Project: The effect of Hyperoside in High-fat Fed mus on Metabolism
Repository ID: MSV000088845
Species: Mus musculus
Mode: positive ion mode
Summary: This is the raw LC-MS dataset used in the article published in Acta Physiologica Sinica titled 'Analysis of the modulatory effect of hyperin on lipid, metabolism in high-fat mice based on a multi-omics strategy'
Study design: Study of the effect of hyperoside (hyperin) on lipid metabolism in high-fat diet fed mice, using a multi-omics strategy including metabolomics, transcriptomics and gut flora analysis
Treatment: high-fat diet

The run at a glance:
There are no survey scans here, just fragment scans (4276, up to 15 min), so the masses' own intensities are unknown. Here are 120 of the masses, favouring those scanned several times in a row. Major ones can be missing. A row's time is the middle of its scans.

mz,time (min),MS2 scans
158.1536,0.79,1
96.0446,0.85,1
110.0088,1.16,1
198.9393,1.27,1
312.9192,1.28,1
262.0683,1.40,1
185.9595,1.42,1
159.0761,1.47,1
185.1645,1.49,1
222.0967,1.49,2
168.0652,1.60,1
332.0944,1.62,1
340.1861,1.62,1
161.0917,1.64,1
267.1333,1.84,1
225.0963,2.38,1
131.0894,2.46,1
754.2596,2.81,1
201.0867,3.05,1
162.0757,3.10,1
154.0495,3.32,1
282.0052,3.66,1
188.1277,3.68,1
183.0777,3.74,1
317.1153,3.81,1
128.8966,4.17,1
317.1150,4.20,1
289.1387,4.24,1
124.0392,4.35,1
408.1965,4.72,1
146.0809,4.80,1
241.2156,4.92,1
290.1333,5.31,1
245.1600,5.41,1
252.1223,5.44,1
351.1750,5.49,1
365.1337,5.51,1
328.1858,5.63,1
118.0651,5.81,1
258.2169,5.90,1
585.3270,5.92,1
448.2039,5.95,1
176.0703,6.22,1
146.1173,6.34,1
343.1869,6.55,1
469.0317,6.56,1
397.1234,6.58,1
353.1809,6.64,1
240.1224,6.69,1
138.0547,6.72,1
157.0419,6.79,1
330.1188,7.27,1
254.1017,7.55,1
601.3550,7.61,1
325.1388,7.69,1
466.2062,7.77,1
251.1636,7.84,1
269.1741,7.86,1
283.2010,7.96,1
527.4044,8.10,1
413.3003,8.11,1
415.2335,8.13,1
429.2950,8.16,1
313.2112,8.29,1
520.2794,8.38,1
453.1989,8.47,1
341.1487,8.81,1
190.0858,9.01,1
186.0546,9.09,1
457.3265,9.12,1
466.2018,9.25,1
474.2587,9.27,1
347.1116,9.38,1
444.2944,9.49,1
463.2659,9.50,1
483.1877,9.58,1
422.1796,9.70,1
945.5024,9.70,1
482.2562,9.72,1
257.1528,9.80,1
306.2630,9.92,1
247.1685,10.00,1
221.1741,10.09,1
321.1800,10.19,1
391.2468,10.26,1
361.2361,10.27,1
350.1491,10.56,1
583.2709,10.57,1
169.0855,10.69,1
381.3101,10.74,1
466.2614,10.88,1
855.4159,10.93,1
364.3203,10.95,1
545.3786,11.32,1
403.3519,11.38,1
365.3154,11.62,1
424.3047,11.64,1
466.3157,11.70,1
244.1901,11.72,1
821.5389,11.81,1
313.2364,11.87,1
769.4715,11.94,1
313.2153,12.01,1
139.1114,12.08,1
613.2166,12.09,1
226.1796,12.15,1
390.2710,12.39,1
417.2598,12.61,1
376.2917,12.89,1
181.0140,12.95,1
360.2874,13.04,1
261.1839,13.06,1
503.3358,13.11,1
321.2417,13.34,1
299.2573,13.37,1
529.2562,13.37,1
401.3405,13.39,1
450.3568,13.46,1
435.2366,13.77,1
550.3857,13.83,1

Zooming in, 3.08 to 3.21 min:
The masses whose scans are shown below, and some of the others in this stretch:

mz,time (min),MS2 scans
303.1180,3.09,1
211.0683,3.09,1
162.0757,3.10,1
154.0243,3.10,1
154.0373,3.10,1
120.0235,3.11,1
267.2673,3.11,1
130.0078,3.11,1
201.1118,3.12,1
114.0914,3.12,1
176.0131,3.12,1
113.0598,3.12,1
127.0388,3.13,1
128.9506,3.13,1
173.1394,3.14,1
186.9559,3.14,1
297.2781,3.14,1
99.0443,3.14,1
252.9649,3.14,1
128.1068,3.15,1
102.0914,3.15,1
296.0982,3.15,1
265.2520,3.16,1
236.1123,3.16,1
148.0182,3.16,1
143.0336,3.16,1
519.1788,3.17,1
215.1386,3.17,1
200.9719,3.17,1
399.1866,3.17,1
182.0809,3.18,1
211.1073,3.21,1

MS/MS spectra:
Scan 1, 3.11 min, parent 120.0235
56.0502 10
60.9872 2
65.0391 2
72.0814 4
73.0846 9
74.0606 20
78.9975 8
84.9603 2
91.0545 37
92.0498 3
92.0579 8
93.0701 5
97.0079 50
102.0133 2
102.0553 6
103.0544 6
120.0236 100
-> No annotation.

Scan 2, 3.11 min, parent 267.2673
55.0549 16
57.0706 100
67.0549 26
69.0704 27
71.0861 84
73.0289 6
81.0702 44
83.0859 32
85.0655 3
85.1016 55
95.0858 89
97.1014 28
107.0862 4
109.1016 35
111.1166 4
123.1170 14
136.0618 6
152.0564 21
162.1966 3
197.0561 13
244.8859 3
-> The ion is C18H35O+. (p = 1.00). Class: Fatty Acyls.
Annotated peaks: 55.0549 C4H7+ | 57.0706 C4H9+ | 67.0549 C5H7+ | 69.0704 C5H9+ | 71.0861 C5H11+ | 81.0702 C6H9+ | 83.0859 C6H11+ | 85.1016 C6H13+ | 95.0858 C7H11+ | 97.1014 C7H13+ | 107.0862 C8H11+ | 109.1016 C8H13+ | 111.1166 C8H15+ | 123.1170 C9H15+

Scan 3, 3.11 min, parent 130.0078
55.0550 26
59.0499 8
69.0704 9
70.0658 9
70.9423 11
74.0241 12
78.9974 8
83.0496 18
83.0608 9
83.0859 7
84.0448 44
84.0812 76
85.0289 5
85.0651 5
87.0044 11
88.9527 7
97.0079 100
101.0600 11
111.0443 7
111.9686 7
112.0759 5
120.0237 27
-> Not annotated.

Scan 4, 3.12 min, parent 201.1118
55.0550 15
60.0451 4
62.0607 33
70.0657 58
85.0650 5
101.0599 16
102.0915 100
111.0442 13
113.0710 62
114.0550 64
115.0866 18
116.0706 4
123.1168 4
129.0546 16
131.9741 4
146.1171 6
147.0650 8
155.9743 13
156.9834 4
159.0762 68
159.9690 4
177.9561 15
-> Neutral losses: C6H10O4 to 55.0550. Fragments with one fitting formula: 159.0762 C6H11N2O3+, 147.0650 C6H11O4+, 129.0546 C6H9O3+, 111.0442 C6H7O2+, 101.0599 C5H9O2+, 85.0650 C5H9O+.

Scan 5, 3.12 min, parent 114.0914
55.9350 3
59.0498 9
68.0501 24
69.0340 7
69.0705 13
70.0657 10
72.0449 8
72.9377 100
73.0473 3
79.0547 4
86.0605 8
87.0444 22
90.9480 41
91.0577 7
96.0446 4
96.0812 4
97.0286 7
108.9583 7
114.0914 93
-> The ion is C6H12NO+. May be an in-source fragment.

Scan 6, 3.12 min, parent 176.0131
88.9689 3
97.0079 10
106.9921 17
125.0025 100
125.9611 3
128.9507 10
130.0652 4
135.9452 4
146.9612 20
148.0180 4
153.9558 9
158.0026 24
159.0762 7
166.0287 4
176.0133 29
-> Neutral losses: H2O to 158.0026.

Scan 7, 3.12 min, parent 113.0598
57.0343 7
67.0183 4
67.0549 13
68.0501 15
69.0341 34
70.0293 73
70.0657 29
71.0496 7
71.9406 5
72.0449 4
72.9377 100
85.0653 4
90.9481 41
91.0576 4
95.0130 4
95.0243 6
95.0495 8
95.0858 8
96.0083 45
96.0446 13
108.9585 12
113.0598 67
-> Neutral losses: CH2O2 to 67.0549. Fragments with one fitting formula: 95.0495 C6H7O+, 71.0496 C4H7O+.

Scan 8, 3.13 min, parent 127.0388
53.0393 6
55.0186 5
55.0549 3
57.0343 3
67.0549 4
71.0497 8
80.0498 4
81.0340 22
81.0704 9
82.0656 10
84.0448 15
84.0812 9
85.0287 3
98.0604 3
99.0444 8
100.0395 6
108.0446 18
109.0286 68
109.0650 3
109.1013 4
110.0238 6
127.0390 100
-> Neutral losses: H2O to 109.0286, CO to 99.0444, CH2O2 to 81.0340. Fragments with one fitting formula: 109.0286 C6H5O2+, 99.0444 C5H7O2+, 81.0340 C5H5O+.

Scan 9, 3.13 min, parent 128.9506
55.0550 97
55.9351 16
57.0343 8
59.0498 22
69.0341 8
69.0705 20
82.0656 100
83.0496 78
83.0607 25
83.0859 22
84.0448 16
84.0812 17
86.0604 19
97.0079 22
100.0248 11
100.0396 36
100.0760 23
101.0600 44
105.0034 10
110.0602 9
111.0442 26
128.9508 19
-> Not annotated.

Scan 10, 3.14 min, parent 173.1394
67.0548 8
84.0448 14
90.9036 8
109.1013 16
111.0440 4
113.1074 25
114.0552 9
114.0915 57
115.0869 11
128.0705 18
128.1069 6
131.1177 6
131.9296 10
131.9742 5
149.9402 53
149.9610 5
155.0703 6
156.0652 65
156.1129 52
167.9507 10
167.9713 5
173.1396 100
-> The ion is C7H17N4O+.

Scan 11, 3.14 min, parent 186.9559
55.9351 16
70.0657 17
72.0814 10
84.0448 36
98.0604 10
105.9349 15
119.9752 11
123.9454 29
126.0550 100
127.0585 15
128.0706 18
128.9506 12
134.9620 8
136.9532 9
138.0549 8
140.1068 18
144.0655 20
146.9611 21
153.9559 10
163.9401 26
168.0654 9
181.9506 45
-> Probably not a sample metabolite as such: iron adduct ion, FeC4H5NO4+. (p = 0.87)

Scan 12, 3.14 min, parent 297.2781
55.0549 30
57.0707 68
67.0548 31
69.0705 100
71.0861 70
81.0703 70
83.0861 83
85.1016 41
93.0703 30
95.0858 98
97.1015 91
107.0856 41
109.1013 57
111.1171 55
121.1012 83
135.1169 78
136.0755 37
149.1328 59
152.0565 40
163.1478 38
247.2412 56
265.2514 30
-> Tentatively the lipid FA 18:1 methyl ester (C19H36O2, [M+H]+). (p = 0.63).
Annotated peaks: 55.0549 C4H7+ | 57.0707 C4H9+ | 67.0548 C5H7+ | 69.0705 C5H9+ | 71.0861 C5H11+ | 81.0703 C6H9+ | 83.0861 C6H11+ | 85.1016 C6H13+ | 93.0703 C7H9+ | 95.0858 C7H11+ | 97.1015 C7H13+ | 107.0856 C8H11+ | 109.1013 C8H13+ | 111.1171 C8H15+ | 121.1012 C9H13+ | 135.1169 C10H15+ | 149.1328 C11H17+ | 163.1478 C12H19+ | 247.2412 C18H31+

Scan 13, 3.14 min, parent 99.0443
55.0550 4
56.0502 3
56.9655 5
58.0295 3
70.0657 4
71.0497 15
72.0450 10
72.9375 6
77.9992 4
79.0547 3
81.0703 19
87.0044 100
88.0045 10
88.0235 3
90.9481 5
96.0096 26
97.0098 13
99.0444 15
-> Tentative composition C5H7O2+. Some main peaks are unassigned, so the spectrum may be mixed.

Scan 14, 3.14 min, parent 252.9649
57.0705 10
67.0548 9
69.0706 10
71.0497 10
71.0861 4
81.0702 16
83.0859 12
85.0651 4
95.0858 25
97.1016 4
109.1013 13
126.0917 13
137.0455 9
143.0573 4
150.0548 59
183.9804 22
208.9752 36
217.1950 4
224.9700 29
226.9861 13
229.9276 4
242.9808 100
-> Neutral losses: CO to 224.9700, CO2 to 208.9752.

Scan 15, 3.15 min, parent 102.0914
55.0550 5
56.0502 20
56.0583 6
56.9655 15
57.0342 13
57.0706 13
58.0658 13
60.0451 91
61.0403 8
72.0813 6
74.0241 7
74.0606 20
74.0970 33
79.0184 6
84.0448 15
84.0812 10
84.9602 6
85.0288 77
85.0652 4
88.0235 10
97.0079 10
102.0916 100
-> Tentative composition C5H12NO+. (p = 0.87).
Annotated peaks: 55.0550 C4H7+ loss of CH5NO | 56.0502 C3H6N+ loss of C2H6O | 57.0342 C3H5O+ loss of C2H7N | 57.0706 C4H9+ loss of CH3NO | 58.0658 C3H8N+ loss of C2H4O | 60.0451 C2H6NO+ loss of C3H6 | 72.0813 C4H10N+ loss of CH2O | 74.0606 C3H8NO+ loss of C2H4 | 74.0970 C4H12N+ loss of CO | 84.0812 C5H10N+ loss of H2O | 85.0652 C5H9O+ loss of NH3 | 102.0916 precursor

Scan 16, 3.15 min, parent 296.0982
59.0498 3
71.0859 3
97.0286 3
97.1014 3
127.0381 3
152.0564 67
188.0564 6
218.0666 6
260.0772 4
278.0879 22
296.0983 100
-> Ion C11H14N5O5+, likely [M+H]+ of C11H13N5O5; structure open. (p = 0.84).
Annotated peaks: 59.0498 C3H7O+ | 71.0859 C5H11+ | 97.0286 C5H5O2+ | 127.0381 C6H7O3+ | 152.0564 C5H6N5O+ | 188.0564 C8H6N5O+ | 218.0666 C9H8N5O2+ loss of C2H6O3 | 260.0772 C11H10N5O3+ loss of 2 H2O | 278.0879 C11H12N5O4+ loss of H2O | 296.0983 precursor

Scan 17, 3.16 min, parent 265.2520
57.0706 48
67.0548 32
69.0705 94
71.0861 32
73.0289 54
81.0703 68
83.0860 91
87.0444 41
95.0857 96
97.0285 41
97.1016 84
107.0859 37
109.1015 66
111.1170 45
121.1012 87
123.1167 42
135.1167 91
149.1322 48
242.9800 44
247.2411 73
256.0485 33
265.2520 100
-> Neutral losses: H2O to 247.2411. Fragments with one fitting formula: 149.1322 C11H17+, 135.1167 C10H15+, 123.1167 C9H15+, 121.1012 C9H13+, 111.1170 C8H15+, 109.1015 C8H13+, 107.0859 C8H11+, 97.1016 C7H13+, 95.0857 C7H11+, 83.0860 C6H11+, 81.0703 C6H9+.

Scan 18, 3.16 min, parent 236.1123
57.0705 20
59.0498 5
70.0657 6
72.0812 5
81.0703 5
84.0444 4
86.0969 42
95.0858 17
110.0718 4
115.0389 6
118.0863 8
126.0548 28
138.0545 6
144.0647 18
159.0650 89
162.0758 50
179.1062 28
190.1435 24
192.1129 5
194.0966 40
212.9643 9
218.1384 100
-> Ion C9H18NO6+, likely [M+H]+ of C9H17NO6; structure open. (p = 0.83).
Annotated peaks: 57.0705 C4H9+ | 59.0498 C3H7O+ | 70.0657 C4H8N+ | 72.0812 C4H10N+ | 81.0703 C6H9+ | 84.0444 C4H6NO+ | 86.0969 C5H12N+ | 95.0858 C7H11+ | 115.0389 C5H7O3+ | 118.0863 C5H12NO2+ | 126.0548 C6H8NO2+ | 138.0545 C7H8NO2+ | 144.0647 C6H10NO3+ loss of C3H8O3 | 159.0650 C7H11O4+ loss of C2H7NO2 | 162.0758 C6H12NO4+ loss of C3H6O2

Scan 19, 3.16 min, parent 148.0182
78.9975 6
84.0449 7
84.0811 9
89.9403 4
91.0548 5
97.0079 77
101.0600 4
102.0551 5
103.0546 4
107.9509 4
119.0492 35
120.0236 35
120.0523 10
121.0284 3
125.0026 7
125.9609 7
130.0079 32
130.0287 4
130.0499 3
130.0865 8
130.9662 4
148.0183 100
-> Neutral losses: H2O to 130.0079, CO to 120.0236.

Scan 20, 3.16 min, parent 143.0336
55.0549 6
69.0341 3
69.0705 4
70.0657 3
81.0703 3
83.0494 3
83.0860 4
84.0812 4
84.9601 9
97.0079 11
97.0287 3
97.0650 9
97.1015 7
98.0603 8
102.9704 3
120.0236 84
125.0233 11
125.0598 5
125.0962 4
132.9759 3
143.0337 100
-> Ion C6H7O4+, likely [M+H]+ of C6H6O4; structure open.

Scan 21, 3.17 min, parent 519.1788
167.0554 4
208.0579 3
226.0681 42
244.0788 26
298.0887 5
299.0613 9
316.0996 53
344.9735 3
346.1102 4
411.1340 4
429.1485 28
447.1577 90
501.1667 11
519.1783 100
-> (NAG)(NAM)-None, CC(=O)NC1C(OC2C(CO)OC(O)C(NC(C)=O)C2OC(C)C(=O)O)OC(CO)C(O)C1O or a close isomer (C19H32N2O13, [M+Na]+). (p = 0.91). Class: Organooxygen compounds.
Structure candidates for C19H32N2O13 [M+Na]+, most likely first: (NAG)(NAM)-None, CC(=O)NC1C(OC2C(CO)OC(O)C(NC(C)=O)C2OC(C)C(=O)O)OC(CO)C(O)C1O (0.37) | CC(=O)NC(C=O)C(OC(C)C(=O)O)C(OC1OC(CO)C(O)C(O)C1NC(C)=O)C(O)CO (0.10) | beta-MurNAc-(1->4)-GlcpNAc, CC(=O)NC1C(O)OC(CO)C(OC2OC(CO)C(O)C(OC(C)C(=O)O)C2NC(C)=O)C1O (0.03) | something else (0.50)
Annotated peaks: 167.0554 C5H11O6+ | 226.0681 C8H13NNaO5+ | 244.0788 C8H15NNaO6+ | 298.0887 C11H17NNaO7+ | 299.0613 C9H15O11+ | 316.0996 C11H19NNaO8+ | 429.1485 C16H26N2NaO10+ loss of C3H6O3 | 447.1577 C16H28N2NaO11+ loss of C3H4O2 | 519.1783 precursor

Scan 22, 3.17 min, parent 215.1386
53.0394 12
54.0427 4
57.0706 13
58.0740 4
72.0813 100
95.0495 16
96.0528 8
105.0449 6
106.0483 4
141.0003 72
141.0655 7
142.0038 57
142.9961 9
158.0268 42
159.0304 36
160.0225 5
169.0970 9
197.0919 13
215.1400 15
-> Fragments with one fitting formula: 169.0970 C8H13N2O2+, 141.0655 C6H9N2O2+, 95.0495 C6H7O+.

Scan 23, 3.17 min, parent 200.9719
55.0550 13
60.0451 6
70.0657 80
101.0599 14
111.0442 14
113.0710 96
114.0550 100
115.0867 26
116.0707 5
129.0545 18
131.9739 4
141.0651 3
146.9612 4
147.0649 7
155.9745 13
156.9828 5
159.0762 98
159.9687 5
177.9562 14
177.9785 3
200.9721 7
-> No annotation.

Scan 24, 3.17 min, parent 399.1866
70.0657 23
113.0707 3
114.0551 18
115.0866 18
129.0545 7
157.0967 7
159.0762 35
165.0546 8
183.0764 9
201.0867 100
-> Fragments with one fitting formula: 159.0762 C6H11N2O3+, 157.0967 C7H13N2O2+, 129.0545 C6H9O3+, 115.0866 C5H11N2O+, 114.0551 C5H8NO2+. Tentative formulas, best first: C17H27N4O7+ 0.38.

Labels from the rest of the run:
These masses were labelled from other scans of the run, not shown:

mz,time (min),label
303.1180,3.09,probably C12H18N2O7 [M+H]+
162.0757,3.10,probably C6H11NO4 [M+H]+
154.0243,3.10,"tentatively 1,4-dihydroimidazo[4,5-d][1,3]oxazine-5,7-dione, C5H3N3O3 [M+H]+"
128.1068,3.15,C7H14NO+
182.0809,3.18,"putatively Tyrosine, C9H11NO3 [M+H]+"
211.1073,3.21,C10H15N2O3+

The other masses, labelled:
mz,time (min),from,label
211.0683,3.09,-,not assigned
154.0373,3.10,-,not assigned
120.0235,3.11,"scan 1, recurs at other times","not assigned (perhaps background, or a peak's tail)"
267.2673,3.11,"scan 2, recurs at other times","C18H35O+ (perhaps background, or a peak's tail)"
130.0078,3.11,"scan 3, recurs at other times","not assigned (perhaps background, or a peak's tail)"
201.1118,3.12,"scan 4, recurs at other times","not assigned (perhaps background, or a peak's tail)"
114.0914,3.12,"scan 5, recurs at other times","probably C6H12NO+ (perhaps background, or a peak's tail)"
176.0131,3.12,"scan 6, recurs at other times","not assigned (perhaps background, or a peak's tail)"
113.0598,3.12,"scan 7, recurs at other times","not assigned (perhaps background, or a peak's tail)"
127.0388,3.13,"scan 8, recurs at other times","not assigned (perhaps background, or a peak's tail)"
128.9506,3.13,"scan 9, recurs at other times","not assigned (perhaps background, or a peak's tail)"
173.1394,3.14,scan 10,probably C7H17N4O+
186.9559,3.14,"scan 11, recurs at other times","probably an iron adduct ion (perhaps background, or a peak's tail)"
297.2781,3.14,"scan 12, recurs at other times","tentatively FA 18:1 methyl ester, C19H36O2 [M+H]+ (perhaps background, or a peak's tail)"
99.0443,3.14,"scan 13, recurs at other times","tentatively C5H7O2+ (the spectrum may be mixed) (perhaps background, or a peak's tail)"
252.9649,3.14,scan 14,not assigned
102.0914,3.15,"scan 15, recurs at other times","tentatively C5H12NO+ (perhaps background, or a peak's tail)"
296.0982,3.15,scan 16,probably C11H13N5O5 [M+H]+
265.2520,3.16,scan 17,not assigned
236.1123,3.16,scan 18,probably C9H17NO6 [M+H]+
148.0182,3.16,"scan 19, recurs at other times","not assigned (perhaps background, or a peak's tail)"
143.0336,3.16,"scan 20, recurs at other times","probably C6H6O4 [M+H]+ (perhaps background, or a peak's tail)"
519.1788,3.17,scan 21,"(NAG)(NAM)-None or an isomer, C19H32N2O13 [M+Na]+"
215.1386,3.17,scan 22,not assigned
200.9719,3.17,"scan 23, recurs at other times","not assigned (perhaps background, or a peak's tail)"
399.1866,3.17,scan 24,not assigned